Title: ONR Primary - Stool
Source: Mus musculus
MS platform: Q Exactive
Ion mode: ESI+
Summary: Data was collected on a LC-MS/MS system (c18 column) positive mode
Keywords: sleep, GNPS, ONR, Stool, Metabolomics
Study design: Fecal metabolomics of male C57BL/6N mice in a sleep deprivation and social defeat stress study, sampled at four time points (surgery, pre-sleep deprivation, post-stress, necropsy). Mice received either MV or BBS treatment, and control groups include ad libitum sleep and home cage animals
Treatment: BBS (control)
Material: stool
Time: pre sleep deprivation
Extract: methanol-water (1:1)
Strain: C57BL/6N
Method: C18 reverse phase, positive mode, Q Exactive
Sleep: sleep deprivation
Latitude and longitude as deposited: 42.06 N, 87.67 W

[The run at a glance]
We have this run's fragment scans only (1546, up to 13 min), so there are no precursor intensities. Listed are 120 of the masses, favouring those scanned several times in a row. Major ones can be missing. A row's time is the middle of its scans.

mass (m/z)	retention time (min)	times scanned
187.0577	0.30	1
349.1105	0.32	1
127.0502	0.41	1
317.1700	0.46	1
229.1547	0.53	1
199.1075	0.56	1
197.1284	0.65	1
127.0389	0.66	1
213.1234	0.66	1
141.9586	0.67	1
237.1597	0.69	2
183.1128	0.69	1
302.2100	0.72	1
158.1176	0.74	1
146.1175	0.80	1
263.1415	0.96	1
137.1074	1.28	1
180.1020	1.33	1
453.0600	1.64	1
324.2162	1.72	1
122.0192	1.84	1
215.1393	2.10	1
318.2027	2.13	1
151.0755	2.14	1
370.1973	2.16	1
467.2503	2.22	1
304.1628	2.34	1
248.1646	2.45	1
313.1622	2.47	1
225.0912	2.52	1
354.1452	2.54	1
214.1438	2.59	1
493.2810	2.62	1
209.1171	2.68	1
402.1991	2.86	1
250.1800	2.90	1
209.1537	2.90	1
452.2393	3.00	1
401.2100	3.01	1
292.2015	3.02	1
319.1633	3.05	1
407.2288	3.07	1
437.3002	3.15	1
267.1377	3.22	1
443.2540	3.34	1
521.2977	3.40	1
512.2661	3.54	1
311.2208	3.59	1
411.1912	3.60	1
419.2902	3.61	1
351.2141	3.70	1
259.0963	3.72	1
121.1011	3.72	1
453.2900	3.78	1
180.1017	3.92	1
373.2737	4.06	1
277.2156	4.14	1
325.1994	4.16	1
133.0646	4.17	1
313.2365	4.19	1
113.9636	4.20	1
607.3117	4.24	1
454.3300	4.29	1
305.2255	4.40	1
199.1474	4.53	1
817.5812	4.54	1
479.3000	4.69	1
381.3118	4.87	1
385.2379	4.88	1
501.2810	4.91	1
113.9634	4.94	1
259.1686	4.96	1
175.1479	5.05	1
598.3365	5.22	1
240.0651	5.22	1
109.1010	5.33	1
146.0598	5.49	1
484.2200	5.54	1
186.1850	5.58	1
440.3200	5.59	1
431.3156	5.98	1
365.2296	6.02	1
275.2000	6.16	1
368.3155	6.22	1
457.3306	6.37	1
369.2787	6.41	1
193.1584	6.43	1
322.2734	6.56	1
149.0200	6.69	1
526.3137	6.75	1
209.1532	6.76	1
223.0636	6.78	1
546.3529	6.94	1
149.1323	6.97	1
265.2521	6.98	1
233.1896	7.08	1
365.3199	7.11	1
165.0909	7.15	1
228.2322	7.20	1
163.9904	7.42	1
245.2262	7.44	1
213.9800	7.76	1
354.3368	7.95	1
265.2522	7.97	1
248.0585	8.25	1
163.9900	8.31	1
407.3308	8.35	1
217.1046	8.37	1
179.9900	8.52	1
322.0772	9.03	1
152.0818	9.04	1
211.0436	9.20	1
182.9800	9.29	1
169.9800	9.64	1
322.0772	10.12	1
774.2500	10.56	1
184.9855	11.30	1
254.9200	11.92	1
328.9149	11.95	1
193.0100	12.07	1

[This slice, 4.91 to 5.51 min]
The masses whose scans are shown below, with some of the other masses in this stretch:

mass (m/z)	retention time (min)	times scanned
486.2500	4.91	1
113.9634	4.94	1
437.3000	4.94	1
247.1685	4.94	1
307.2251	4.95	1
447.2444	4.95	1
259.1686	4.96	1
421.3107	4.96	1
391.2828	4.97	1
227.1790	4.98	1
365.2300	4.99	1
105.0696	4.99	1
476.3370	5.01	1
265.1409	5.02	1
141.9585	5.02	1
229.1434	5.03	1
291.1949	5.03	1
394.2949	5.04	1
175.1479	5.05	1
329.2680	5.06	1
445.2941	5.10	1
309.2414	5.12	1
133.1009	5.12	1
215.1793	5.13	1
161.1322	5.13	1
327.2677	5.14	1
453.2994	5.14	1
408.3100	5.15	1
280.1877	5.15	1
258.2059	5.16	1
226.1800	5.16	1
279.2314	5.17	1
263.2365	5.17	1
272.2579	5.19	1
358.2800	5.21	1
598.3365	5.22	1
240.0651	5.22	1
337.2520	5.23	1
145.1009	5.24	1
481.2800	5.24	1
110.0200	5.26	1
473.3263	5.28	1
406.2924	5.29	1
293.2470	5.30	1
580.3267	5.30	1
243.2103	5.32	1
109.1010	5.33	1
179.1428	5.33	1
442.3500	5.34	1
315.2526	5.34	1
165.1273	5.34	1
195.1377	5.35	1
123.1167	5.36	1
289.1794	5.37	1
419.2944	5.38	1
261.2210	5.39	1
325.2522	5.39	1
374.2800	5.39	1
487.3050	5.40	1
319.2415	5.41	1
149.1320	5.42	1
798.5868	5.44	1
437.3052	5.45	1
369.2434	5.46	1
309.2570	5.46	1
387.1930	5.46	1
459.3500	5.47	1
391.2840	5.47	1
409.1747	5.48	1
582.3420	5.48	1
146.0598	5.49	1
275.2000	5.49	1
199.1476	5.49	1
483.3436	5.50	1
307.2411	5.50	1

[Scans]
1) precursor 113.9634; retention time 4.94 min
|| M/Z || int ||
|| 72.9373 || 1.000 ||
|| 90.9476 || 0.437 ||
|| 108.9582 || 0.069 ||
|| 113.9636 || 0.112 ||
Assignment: Likely iron adduct ion: FeC2H4NO+.

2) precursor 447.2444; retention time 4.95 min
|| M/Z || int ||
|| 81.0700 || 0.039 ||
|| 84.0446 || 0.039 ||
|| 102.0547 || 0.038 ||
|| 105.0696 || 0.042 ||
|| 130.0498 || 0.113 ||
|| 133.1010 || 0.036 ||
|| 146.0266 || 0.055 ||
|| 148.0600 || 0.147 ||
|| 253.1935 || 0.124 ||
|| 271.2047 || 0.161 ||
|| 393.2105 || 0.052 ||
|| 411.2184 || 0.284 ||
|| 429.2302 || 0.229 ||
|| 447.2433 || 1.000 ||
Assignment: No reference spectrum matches. No formula scored well. Low-mass fragments fit 133.1010 C10H13+, 130.0498 C5H8NO3+, 105.0696 C8H9+, 102.0547 C4H8NO2+, 84.0446 C4H6NO+, 81.0700 C6H9+.

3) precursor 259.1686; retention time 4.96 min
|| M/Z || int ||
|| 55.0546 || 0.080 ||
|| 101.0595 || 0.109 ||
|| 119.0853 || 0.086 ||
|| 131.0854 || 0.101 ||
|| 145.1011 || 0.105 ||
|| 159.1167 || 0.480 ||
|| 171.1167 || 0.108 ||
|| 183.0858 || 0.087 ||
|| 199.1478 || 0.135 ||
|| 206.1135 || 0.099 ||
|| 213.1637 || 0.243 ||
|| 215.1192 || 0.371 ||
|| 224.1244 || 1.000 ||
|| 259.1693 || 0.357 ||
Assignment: Composition C17H23O2+; not identified further.

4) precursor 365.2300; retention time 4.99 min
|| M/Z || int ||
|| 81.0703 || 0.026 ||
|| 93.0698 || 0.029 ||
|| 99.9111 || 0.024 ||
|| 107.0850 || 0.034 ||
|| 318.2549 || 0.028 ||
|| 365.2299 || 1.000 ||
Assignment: Ion formula probably C21H33O5+. A better scan would help confirm this.
Assigned peaks:
81.0703 C6H9+
93.0698 C7H9+
107.0850 C8H11+
365.2299 C21H33O5+ (precursor)

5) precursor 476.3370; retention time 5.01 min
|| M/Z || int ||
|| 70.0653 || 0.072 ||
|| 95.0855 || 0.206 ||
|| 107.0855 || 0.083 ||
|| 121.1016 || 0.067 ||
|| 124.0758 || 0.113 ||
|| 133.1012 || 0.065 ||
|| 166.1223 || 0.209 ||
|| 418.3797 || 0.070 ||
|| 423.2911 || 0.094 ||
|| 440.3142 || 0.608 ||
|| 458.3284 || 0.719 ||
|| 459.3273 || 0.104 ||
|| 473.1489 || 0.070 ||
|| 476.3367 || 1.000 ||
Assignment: Ion C28H46NO5+, likely [M+H]+ of C28H45NO5; structure open.
Assigned peaks:
70.0653 C4H8N+
95.0855 C7H11+
107.0855 C8H11+
121.1016 C9H13+
124.0758 C7H10NO+
133.1012 C10H13+
166.1223 C10H16NO+
440.3142 C28H42NO3+
476.3367 C28H46NO5+ (precursor)

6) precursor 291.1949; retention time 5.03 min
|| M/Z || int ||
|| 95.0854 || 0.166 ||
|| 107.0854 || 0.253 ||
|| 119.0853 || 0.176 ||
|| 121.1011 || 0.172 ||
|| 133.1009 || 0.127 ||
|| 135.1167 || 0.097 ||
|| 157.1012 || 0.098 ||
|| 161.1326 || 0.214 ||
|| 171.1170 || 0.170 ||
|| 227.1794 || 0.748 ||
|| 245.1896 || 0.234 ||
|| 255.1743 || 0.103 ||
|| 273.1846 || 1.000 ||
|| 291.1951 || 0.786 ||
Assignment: Ion C18H27O3+, likely [M+H]+ of C18H26O3; structure open.
Assigned peaks:
95.0854 C7H11+
107.0854 C8H11+
119.0853 C9H11+
121.1011 C9H13+
133.1009 C10H13+
135.1167 C10H15+
157.1012 C12H13+
161.1326 C12H17+
171.1170 C13H15+
227.1794 C17H23+
245.1896 C17H25O+
255.1743 C18H23O+
273.1846 C18H25O2+
291.1951 C18H27O3+ (precursor)

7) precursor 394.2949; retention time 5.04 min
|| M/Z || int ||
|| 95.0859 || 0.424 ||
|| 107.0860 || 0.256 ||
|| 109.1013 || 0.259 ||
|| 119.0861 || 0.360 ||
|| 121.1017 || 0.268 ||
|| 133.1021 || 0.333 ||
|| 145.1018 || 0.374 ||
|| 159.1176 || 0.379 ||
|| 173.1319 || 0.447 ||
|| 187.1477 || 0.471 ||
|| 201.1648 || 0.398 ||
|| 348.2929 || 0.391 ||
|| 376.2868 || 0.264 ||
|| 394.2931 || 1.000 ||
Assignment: Composition C23H40NO4+; not identified further.
Assigned peaks:
95.0859 C7H11+
107.0860 C8H11+
109.1013 C8H13+
119.0861 C9H11+
121.1017 C9H13+
133.1021 C10H13+
145.1018 C11H13+
159.1176 C12H15+
173.1319 C13H17+
187.1477 C14H19+
394.2931 C23H40NO4+ (precursor)

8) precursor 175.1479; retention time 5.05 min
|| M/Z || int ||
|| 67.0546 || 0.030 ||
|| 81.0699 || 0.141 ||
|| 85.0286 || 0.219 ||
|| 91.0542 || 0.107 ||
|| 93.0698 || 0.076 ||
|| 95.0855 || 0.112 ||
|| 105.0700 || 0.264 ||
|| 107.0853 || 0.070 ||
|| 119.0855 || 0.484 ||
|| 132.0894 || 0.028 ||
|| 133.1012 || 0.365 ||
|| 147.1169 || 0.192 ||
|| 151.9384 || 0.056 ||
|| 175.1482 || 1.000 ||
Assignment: Composition C13H19+; not identified further.
Assigned peaks:
67.0546 C5H7+
81.0699 C6H9+
91.0542 C7H7+
93.0698 C7H9+
95.0855 C7H11+
105.0700 C8H9+
107.0853 C8H11+
119.0855 C9H11+
133.1012 C10H13+
147.1169 C11H15+
175.1482 C13H19+ (precursor)

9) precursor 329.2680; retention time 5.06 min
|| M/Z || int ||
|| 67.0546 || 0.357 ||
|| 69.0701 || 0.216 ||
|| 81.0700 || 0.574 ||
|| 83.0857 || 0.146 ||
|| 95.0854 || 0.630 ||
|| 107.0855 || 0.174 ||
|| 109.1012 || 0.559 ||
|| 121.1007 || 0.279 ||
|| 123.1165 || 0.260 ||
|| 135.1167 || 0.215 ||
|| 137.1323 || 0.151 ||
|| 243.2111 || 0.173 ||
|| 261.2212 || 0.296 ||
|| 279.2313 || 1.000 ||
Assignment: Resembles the [M+H-H2O]+ spectrum of FA 18:1;O methyl ester (m/z 295.2632); the precursor differs by +H2O2. (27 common, 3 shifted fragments) Ion formula C19H37O4+. The formula is firmer than the structure.
Assigned peaks:
67.0546 C5H7+
69.0701 C5H9+
81.0700 C6H9+
83.0857 C6H11+
95.0854 C7H11+
107.0855 C8H11+
109.1012 C8H13+
121.1007 C9H13+
123.1165 C9H15+
135.1167 C10H15+
137.1323 C10H17+
279.2313 C18H31O2+

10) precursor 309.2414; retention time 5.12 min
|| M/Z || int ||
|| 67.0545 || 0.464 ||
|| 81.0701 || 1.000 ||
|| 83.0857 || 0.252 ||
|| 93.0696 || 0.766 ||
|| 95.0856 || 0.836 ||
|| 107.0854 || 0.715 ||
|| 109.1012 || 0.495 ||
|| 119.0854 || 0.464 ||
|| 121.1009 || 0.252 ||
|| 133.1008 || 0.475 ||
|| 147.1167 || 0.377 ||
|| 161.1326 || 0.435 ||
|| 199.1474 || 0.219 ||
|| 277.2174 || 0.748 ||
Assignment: Composition C19H33O3+; not identified further.
Assigned peaks:
67.0545 C5H7+
81.0701 C6H9+
83.0857 C6H11+
93.0696 C7H9+
95.0856 C7H11+
107.0854 C8H11+
109.1012 C8H13+
119.0854 C9H11+
121.1009 C9H13+
133.1008 C10H13+
147.1167 C11H15+
161.1326 C12H17+

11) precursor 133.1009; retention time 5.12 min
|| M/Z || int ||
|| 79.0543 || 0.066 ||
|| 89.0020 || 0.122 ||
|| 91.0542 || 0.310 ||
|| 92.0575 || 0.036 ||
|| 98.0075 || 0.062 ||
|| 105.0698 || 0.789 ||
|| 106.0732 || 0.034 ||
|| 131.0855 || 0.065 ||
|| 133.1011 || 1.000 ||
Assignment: Composition C10H13+; not identified further.
Assigned peaks:
79.0543 C6H7+
91.0542 C7H7+
105.0698 C8H9+
133.1011 C10H13+ (precursor)

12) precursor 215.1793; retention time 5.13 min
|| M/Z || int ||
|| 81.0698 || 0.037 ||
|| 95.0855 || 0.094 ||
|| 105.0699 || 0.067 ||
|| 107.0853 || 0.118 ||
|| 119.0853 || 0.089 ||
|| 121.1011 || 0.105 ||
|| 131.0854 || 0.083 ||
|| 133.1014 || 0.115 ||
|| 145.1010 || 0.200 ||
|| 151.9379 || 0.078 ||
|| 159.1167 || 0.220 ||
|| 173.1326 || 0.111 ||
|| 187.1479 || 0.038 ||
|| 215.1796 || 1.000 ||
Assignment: Composition C16H23+; not identified further.
Assigned peaks:
81.0698 C6H9+
95.0855 C7H11+
105.0699 C8H9+
107.0853 C8H11+
119.0853 C9H11+
121.1011 C9H13+
131.0854 C10H11+
133.1014 C10H13+
145.1010 C11H13+
159.1167 C12H15+
173.1326 C13H17+
187.1479 C14H19+
215.1796 C16H23+ (precursor)

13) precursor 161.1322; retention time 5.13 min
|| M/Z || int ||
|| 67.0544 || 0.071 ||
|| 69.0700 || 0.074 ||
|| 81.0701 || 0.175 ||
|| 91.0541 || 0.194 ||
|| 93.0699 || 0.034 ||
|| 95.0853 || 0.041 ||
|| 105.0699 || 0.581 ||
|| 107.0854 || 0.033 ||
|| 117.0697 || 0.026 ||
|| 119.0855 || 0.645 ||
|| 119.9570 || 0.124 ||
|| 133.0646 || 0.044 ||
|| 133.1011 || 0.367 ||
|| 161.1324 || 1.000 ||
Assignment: Composition C12H17+; not identified further.
Assigned peaks:
67.0544 C5H7+
69.0700 C5H9+
81.0701 C6H9+
91.0541 C7H7+
93.0699 C7H9+
95.0853 C7H11+
105.0699 C8H9+
107.0854 C8H11+
119.0855 C9H11+
133.1011 C10H13+
161.1324 C12H17+ (precursor)

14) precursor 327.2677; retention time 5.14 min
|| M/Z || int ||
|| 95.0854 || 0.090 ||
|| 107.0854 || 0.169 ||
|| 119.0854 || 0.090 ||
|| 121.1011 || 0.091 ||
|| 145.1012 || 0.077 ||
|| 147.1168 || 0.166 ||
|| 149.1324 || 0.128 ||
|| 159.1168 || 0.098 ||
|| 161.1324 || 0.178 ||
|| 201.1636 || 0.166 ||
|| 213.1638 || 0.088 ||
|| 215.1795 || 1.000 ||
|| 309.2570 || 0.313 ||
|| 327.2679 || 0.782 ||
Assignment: Composition C23H35O+; not identified further. Class: Steroids and steroid derivatives.
Assigned peaks:
95.0854 C7H11+
107.0854 C8H11+
119.0854 C9H11+
121.1011 C9H13+
145.1012 C11H13+
147.1168 C11H15+
149.1324 C11H17+
159.1168 C12H15+
161.1324 C12H17+
201.1636 C15H21+
213.1638 C16H21+
215.1795 C16H23+
309.2570 C23H33+
327.2679 C23H35O+ (precursor)
Ranked candidates for C23H34O [M+H]+:
C=C1C=CCC23CCC4C(CCC5CC(O)CCC54C)C2CCC13 7%
C#CC(C)C1CCC2C3CC=C4CC(O)CCC4(C)C3CCC12C 6%
CC1CC(O)CC2CCC3=C4CCC5CCCCC5C4=CCC3C12 3%
something else 84%

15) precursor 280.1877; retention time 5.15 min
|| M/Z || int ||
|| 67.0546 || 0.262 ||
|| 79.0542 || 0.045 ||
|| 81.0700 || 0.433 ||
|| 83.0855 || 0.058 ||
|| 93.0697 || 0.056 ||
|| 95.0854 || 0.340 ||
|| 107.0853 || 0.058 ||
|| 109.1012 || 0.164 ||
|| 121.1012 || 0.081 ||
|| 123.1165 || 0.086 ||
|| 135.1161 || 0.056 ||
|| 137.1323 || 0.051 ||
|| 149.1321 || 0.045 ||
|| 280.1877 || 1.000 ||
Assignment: Ion C14H27NNaO3+, likely [M+Na]+ of C14H27NO3; structure open. Class: Fatty Acyls. Another ion of the same compound would help confirm this.
Assigned peaks:
67.0546 C5H7+
79.0542 C6H7+
81.0700 C6H9+
83.0855 C6H11+
93.0697 C7H9+
95.0854 C7H11+
107.0853 C8H11+
109.1012 C8H13+
121.1012 C9H13+
123.1165 C9H15+
135.1161 C10H15+
137.1323 C10H17+
149.1321 C11H17+
280.1877 C14H27NNaO3+ (precursor)

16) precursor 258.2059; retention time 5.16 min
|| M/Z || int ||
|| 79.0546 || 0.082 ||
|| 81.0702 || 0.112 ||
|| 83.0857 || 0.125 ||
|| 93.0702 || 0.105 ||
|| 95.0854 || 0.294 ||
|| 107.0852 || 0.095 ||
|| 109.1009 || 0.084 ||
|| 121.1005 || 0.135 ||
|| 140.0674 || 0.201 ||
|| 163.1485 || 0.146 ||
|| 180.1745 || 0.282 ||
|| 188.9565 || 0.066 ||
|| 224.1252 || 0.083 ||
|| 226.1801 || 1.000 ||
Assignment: Elutes with scan 15, and together they fit one molecule, C14H27NO3, as [M+Na]+ there and [M+H]+ here. That would make the ion C14H28NO3+.
Assigned peaks:
79.0546 C6H7+
81.0702 C6H9+
83.0857 C6H11+
93.0702 C7H9+
95.0854 C7H11+
107.0852 C8H11+
109.1009 C8H13+
121.1005 C9H13+
163.1485 C12H19+
180.1745 C12H22N+
226.1801 C13H24NO2+
Ranked candidates for C14H27NO3 [M+H]+:
COC(=O)CCCCCCCCCCCC(N)=O (in silico) 9%
14-amino-14-oxotetradecanoic acid, NC(=O)CCCCCCCCCCCCC(=O)O (in silico) 3%
something else 88%

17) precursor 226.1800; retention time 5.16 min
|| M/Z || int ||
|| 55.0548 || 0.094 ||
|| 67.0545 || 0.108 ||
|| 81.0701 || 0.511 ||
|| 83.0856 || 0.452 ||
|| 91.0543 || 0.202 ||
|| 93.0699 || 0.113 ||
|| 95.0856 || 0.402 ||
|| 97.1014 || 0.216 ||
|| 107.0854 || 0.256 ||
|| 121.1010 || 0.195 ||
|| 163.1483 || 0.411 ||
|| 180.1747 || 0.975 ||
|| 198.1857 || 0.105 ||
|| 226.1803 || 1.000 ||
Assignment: Composition C13H24NO2+; not identified further.
Assigned peaks:
55.0548 C4H7+
67.0545 C5H7+
81.0701 C6H9+
83.0856 C6H11+
91.0543 C7H7+
93.0699 C7H9+
95.0856 C7H11+
97.1014 C7H13+
107.0854 C8H11+
121.1010 C9H13+
163.1483 C12H19+
180.1747 C12H22N+
198.1857 C12H24NO+
226.1803 C13H24NO2+ (precursor)

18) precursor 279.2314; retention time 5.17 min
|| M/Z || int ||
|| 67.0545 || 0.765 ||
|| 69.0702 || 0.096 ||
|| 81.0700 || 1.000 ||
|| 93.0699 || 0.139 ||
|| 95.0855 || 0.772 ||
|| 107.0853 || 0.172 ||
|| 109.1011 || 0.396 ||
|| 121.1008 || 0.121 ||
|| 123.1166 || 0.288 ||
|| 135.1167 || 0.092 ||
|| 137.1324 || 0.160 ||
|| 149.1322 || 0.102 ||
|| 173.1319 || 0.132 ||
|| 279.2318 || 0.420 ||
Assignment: Composition C18H31O2+; not identified further. Class: Fatty Acyls.
Assigned peaks:
67.0545 C5H7+
69.0702 C5H9+
81.0700 C6H9+
93.0699 C7H9+
95.0855 C7H11+
107.0853 C8H11+
109.1011 C8H13+
121.1008 C9H13+
123.1166 C9H15+
135.1167 C10H15+
137.1324 C10H17+
149.1322 C11H17+
279.2318 C18H31O2+ (precursor)

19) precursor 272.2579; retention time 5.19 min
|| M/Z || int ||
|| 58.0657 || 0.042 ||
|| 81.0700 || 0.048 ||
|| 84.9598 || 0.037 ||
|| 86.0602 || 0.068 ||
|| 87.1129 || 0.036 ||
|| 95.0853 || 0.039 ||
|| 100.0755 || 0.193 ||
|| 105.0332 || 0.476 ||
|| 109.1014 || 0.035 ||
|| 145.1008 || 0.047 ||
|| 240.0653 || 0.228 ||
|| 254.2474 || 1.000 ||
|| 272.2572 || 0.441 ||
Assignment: Ion C16H34NO2+, likely [M+H]+ of C16H33NO2; structure open.
Assigned peaks:
58.0657 C3H8N+
81.0700 C6H9+
86.0602 C4H8NO+
100.0755 C5H10NO+
254.2474 C16H32NO+
272.2572 C16H34NO2+ (precursor)

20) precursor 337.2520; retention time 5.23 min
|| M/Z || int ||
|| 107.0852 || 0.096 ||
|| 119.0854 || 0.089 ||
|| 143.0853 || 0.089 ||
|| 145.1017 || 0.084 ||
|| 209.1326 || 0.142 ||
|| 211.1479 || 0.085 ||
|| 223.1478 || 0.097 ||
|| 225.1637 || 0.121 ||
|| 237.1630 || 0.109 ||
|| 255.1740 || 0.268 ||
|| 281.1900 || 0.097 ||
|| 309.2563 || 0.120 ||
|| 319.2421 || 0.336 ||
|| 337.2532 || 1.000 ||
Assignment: Composition C24H33O+; not identified further.
Assigned peaks:
107.0852 C8H11+
119.0854 C9H11+
143.0853 C11H11+
145.1017 C11H13+
209.1326 C16H17+
211.1479 C16H19+
223.1478 C17H19+
225.1637 C17H21+
237.1630 C18H21+
255.1740 C18H23O+
281.1900 C20H25O+
309.2563 C23H33+
319.2421 C24H31+
337.2532 C24H33O+ (precursor)

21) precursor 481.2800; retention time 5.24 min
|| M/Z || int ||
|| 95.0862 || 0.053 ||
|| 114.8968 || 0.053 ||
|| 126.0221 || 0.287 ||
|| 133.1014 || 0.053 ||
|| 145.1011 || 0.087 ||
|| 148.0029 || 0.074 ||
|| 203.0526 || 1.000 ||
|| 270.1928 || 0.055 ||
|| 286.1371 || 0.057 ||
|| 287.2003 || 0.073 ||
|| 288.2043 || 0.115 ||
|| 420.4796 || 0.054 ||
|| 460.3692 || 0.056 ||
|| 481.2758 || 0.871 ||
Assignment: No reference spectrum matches. No formula scored well. Low-mass fragments fit 145.1011 C11H13+, 133.1014 C10H13+.

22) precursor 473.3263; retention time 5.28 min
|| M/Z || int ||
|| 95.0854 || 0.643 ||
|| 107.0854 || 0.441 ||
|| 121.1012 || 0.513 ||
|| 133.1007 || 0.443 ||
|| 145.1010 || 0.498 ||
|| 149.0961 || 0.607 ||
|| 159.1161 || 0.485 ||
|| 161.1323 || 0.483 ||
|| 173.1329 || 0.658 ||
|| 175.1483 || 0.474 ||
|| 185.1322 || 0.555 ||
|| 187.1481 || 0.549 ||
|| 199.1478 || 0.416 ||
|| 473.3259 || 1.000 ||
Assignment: Level 3: related to the [M+H]+ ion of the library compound, C=C(C)C1CCC2(C(=O)O)CCC3(C)C(CCC4C5(C)CCC(=O)C(C)(C)C5C(O)CC43C)C12, with +O -CH2 (+1.9793 Da). 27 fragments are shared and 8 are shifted. That gives C29H44O5 ([M+H]+). The link is tentative.
Assigned peaks:
95.0854 C7H11+
107.0854 C8H11+
121.1012 C9H13+
133.1007 C10H13+
145.1010 C11H13+
149.0961 C10H13O+
159.1161 C12H15+
161.1323 C12H17+
173.1329 C13H17+
175.1483 C13H19+
185.1322 C14H17+
187.1481 C14H19+
199.1478 C15H19+
473.3259 C29H45O5+ (precursor)

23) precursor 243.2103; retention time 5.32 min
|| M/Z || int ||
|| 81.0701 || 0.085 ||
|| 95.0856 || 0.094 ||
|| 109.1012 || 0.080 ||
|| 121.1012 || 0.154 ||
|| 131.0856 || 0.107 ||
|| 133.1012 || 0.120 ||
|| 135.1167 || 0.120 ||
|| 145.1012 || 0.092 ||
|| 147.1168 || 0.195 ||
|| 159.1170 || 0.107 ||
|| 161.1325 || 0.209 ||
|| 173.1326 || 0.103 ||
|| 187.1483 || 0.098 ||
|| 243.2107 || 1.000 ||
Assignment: Composition C18H27+; not identified further.
Assigned peaks:
81.0701 C6H9+
95.0856 C7H11+
109.1012 C8H13+
121.1012 C9H13+
131.0856 C10H11+
133.1012 C10H13+
135.1167 C10H15+
145.1012 C11H13+
147.1168 C11H15+
159.1170 C12H15+
161.1325 C12H17+
173.1326 C13H17+
187.1483 C14H19+
243.2107 C18H27+ (precursor)

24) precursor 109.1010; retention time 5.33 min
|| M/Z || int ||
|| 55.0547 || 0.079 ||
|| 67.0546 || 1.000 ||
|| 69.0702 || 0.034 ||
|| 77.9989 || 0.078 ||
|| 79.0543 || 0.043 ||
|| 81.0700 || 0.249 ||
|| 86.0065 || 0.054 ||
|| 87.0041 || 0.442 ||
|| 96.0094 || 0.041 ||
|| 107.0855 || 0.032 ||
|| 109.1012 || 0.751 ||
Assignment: Composition C8H13+; not identified further.
Assigned peaks:
55.0547 C4H7+
67.0546 C5H7+
79.0543 C6H7+
81.0700 C6H9+
109.1012 C8H13+ (precursor)

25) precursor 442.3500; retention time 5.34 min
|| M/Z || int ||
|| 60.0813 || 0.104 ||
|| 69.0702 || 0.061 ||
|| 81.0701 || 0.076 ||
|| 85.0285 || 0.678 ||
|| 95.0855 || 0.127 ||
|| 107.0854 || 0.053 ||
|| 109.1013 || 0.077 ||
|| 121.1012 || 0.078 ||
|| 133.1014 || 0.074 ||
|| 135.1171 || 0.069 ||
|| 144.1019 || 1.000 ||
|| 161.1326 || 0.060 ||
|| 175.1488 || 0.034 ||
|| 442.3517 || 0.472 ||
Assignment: [M+H]+ of CAR 18:1;O, C25H47NO5 (rule-based lipid annotation).
Assigned peaks:
60.0813 C3H10N+
69.0702 C5H9+
81.0701 C6H9+
85.0285 C4H5O2+
95.0855 C7H11+
107.0854 C8H11+
109.1013 C8H13+
121.1012 C9H13+
133.1014 C10H13+
135.1171 C10H15+
144.1019 C7H14NO2+
161.1326 C12H17+
442.3517 C25H48NO5+ (precursor)

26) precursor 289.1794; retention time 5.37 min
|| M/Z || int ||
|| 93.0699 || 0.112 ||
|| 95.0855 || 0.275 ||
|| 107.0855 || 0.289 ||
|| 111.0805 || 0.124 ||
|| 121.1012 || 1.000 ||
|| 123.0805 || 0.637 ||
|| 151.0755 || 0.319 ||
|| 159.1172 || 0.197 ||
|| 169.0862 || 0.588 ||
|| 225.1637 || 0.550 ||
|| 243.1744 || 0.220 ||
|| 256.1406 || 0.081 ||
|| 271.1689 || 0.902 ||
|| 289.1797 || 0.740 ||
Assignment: Composition C18H25O3+; not identified further.
Assigned peaks:
93.0699 C7H9+
95.0855 C7H11+
107.0855 C8H11+
111.0805 C7H11O+
121.1012 C9H13+
123.0805 C8H11O+
151.0755 C9H11O2+
159.1172 C12H15+
169.0862 C9H13O3+
225.1637 C17H21+
243.1744 C17H23O+
271.1689 C18H23O2+
289.1797 C18H25O3+ (precursor)

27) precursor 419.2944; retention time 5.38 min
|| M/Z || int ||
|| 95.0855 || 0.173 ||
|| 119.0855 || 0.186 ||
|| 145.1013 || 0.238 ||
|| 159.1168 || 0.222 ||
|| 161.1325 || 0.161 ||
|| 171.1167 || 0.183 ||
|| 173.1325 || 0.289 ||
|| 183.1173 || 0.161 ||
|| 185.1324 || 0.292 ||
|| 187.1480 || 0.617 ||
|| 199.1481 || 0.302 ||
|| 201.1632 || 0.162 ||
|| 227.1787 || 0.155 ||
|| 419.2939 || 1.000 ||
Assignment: Composition C29H39O2+; not identified further.
Assigned peaks:
95.0855 C7H11+
119.0855 C9H11+
145.1013 C11H13+
159.1168 C12H15+
161.1325 C12H17+
171.1167 C13H15+
173.1325 C13H17+
183.1173 C14H15+
185.1324 C14H17+
187.1480 C14H19+
199.1481 C15H19+
201.1632 C15H21+
227.1787 C17H23+
419.2939 C29H39O2+ (precursor)

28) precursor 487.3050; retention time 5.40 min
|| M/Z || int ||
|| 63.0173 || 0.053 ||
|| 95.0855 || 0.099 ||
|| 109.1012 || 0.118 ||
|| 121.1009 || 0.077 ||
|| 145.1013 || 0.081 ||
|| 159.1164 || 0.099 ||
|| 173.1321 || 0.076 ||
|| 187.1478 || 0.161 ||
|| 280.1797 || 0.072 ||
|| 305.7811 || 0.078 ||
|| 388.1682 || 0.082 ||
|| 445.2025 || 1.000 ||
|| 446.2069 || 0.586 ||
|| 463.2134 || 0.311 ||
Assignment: Composition C29H43O6+; not identified further. A better scan would help confirm this. Some main peaks are unassigned, so the spectrum may be mixed.

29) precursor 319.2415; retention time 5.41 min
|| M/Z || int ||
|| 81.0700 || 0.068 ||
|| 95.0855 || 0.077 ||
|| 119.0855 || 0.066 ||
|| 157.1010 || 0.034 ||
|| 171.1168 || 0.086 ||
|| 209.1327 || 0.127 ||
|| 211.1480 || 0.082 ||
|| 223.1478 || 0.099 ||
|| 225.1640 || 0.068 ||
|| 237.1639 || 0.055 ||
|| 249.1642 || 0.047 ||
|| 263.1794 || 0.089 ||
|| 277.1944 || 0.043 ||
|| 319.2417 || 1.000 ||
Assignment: Composition C24H31+; not identified further.
Assigned peaks:
81.0700 C6H9+
95.0855 C7H11+
119.0855 C9H11+
157.1010 C12H13+
171.1168 C13H15+
209.1327 C16H17+
211.1480 C16H19+
223.1478 C17H19+
225.1640 C17H21+
237.1639 C18H21+
249.1642 C19H21+
263.1794 C20H23+
277.1944 C21H25+
319.2417 C24H31+ (precursor)

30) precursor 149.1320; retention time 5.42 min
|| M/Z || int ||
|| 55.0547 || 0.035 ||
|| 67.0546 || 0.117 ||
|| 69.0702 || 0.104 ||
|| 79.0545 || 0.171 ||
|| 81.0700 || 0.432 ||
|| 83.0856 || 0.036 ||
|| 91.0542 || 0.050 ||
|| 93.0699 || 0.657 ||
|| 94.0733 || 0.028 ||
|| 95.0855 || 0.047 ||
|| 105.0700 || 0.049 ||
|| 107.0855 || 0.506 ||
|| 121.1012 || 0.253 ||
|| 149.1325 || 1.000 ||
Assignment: Composition C11H17+; not identified further.
Assigned peaks:
55.0547 C4H7+
67.0546 C5H7+
69.0702 C5H9+
79.0545 C6H7+
81.0700 C6H9+
83.0856 C6H11+
91.0542 C7H7+
93.0699 C7H9+
95.0855 C7H11+
105.0700 C8H9+
107.0855 C8H11+
121.1012 C9H13+
149.1325 C11H17+ (precursor)

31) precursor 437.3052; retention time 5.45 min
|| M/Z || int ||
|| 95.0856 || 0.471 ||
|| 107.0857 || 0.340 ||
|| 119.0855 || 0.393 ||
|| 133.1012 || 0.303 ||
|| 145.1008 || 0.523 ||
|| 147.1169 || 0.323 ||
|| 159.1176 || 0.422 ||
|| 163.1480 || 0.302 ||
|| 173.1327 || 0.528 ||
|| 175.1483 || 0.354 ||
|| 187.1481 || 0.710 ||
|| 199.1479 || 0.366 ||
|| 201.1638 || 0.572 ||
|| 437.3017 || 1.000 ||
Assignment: Level 3: related to the [M+H-H2O]+ ion of enoxolone, CC1(C(=O)O)CCC2(C)CCC3(C)C(=CC(=O)C4C5(C)CCC(O)C(C)(C)C5CCC43C)C2C1, with -CH4 (-16.0313 Da). 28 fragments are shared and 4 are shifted. Ion formula C29H41O3+. The scaffold is a hypothesis.
Assigned peaks:
95.0856 C7H11+
107.0857 C8H11+
119.0855 C9H11+
133.1012 C10H13+
145.1008 C11H13+
147.1169 C11H15+
159.1176 C12H15+
163.1480 C12H19+
173.1327 C13H17+
175.1483 C13H19+
187.1481 C14H19+
199.1479 C15H19+
201.1638 C15H21+
437.3017 C29H41O3+ (precursor)

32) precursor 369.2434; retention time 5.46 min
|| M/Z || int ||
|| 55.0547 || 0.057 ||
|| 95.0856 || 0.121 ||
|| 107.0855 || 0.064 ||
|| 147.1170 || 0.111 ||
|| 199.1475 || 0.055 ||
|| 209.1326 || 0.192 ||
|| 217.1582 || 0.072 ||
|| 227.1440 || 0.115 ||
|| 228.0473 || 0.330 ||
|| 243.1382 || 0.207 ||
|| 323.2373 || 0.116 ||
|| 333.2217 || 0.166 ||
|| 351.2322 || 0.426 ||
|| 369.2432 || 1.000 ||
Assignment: Ion formula probably C24H33O3+. May be an in-source fragment.
Assigned peaks:
55.0547 C4H7+
95.0856 C7H11+
107.0855 C8H11+
147.1170 C11H15+
199.1475 C15H19+
209.1326 C16H17+
217.1582 C15H21O+
243.1382 C16H19O2+
323.2373 C23H31O+
333.2217 C24H29O+
351.2322 C24H31O2+
369.2432 C24H33O3+ (precursor)

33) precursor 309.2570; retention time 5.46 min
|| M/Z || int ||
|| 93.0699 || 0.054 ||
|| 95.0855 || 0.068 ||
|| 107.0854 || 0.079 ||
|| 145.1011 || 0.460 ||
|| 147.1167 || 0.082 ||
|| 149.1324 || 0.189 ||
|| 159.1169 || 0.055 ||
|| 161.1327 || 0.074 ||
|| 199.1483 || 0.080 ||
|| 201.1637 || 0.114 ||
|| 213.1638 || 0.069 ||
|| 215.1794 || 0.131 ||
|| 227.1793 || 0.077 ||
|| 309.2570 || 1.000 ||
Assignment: Composition C23H33+; not identified further. May be an in-source fragment.
Assigned peaks:
93.0699 C7H9+
95.0855 C7H11+
107.0854 C8H11+
145.1011 C11H13+
147.1167 C11H15+
149.1324 C11H17+
159.1169 C12H15+
161.1327 C12H17+
199.1483 C15H19+
201.1637 C15H21+
213.1638 C16H21+
215.1794 C16H23+
227.1793 C17H23+
309.2570 C23H33+ (precursor)

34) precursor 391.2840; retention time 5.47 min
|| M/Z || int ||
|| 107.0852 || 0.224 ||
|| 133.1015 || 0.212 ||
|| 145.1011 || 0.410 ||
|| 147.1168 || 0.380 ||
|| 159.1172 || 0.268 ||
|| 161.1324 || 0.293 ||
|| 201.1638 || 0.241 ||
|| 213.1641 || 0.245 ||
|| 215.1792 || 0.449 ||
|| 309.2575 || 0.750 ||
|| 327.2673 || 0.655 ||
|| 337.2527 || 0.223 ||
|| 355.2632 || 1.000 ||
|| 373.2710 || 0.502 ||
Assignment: Composition C24H39O4+; not identified further. Class: Steroids and steroid derivatives.
Assigned peaks:
107.0852 C8H11+
133.1015 C10H13+
145.1011 C11H13+
147.1168 C11H15+
159.1172 C12H15+
161.1324 C12H17+
201.1638 C15H21+
213.1641 C16H21+
215.1792 C16H23+
309.2575 C23H33+
327.2673 C23H35O+
337.2527 C24H33O+
355.2632 C24H35O2+

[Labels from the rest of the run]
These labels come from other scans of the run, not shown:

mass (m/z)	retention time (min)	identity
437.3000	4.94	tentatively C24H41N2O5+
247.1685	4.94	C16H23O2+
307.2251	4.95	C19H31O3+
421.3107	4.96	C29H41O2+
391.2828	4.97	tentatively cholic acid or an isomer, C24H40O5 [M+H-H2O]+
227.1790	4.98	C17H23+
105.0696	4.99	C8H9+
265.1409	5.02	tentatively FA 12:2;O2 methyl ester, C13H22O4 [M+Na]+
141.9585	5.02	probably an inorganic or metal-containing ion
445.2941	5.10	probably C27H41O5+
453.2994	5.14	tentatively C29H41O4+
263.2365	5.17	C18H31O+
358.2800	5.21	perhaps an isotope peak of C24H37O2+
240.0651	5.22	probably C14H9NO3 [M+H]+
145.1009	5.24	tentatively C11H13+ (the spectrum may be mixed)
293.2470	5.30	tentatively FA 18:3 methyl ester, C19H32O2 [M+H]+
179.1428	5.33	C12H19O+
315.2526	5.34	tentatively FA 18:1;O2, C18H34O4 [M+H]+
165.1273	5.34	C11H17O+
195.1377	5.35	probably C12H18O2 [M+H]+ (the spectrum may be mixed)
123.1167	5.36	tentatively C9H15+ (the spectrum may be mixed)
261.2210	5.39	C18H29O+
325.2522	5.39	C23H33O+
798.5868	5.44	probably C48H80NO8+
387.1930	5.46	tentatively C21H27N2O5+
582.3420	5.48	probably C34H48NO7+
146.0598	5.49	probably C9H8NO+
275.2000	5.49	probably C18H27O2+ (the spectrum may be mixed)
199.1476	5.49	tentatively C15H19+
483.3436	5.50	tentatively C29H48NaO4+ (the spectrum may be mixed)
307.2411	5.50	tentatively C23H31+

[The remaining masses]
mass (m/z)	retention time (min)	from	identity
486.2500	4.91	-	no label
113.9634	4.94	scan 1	probably an iron adduct ion
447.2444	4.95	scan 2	no label
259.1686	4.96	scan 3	probably C17H23O2+
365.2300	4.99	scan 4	tentatively C21H33O5+
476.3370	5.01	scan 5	probably C28H45NO5 [M+H]+
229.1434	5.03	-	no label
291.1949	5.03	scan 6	probably C18H26O3 [M+H]+
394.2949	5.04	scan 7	C23H40NO4+
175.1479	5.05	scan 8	C13H19+
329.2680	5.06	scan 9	C19H37O4+
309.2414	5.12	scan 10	C19H33O3+
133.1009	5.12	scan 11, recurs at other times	C10H13+ (perhaps background, or a peak's tail)
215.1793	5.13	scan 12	C16H23+
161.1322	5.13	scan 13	C12H17+
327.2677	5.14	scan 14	C23H35O+
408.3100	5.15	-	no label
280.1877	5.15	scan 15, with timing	probably [M+Na]+ of the molecule that gives 258.2059 (C14H27NO3)
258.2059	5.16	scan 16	probably C14H27NO3 [M+H]+
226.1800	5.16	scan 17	C13H24NO2+
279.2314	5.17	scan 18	C18H31O2+
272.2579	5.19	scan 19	probably C16H33NO2 [M+H]+
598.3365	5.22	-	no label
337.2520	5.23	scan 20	C24H33O+
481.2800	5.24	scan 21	no label
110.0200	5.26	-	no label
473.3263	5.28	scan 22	probably C29H44O5 [M+H]+
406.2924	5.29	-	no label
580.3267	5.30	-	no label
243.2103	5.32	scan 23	C18H27+
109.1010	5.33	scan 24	C8H13+
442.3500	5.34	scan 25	CAR 18:1;O, C25H47NO5 [M+H]+
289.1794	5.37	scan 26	C18H25O3+
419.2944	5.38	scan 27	C29H39O2+
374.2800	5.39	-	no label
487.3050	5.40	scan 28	probably C29H43O6+ (the spectrum may be mixed)
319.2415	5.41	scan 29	C24H31+
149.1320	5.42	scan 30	C11H17+
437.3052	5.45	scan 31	C29H41O3+
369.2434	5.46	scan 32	tentatively C24H33O3+
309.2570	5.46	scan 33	probably C23H33+
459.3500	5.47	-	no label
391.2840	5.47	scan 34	C24H39O4+
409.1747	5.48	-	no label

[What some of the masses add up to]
- At 5.16 min, 2 masses probably come from one molecule, C14H27NO3: 258.2059 [M+H]+ and 280.1877 [M+Na]+.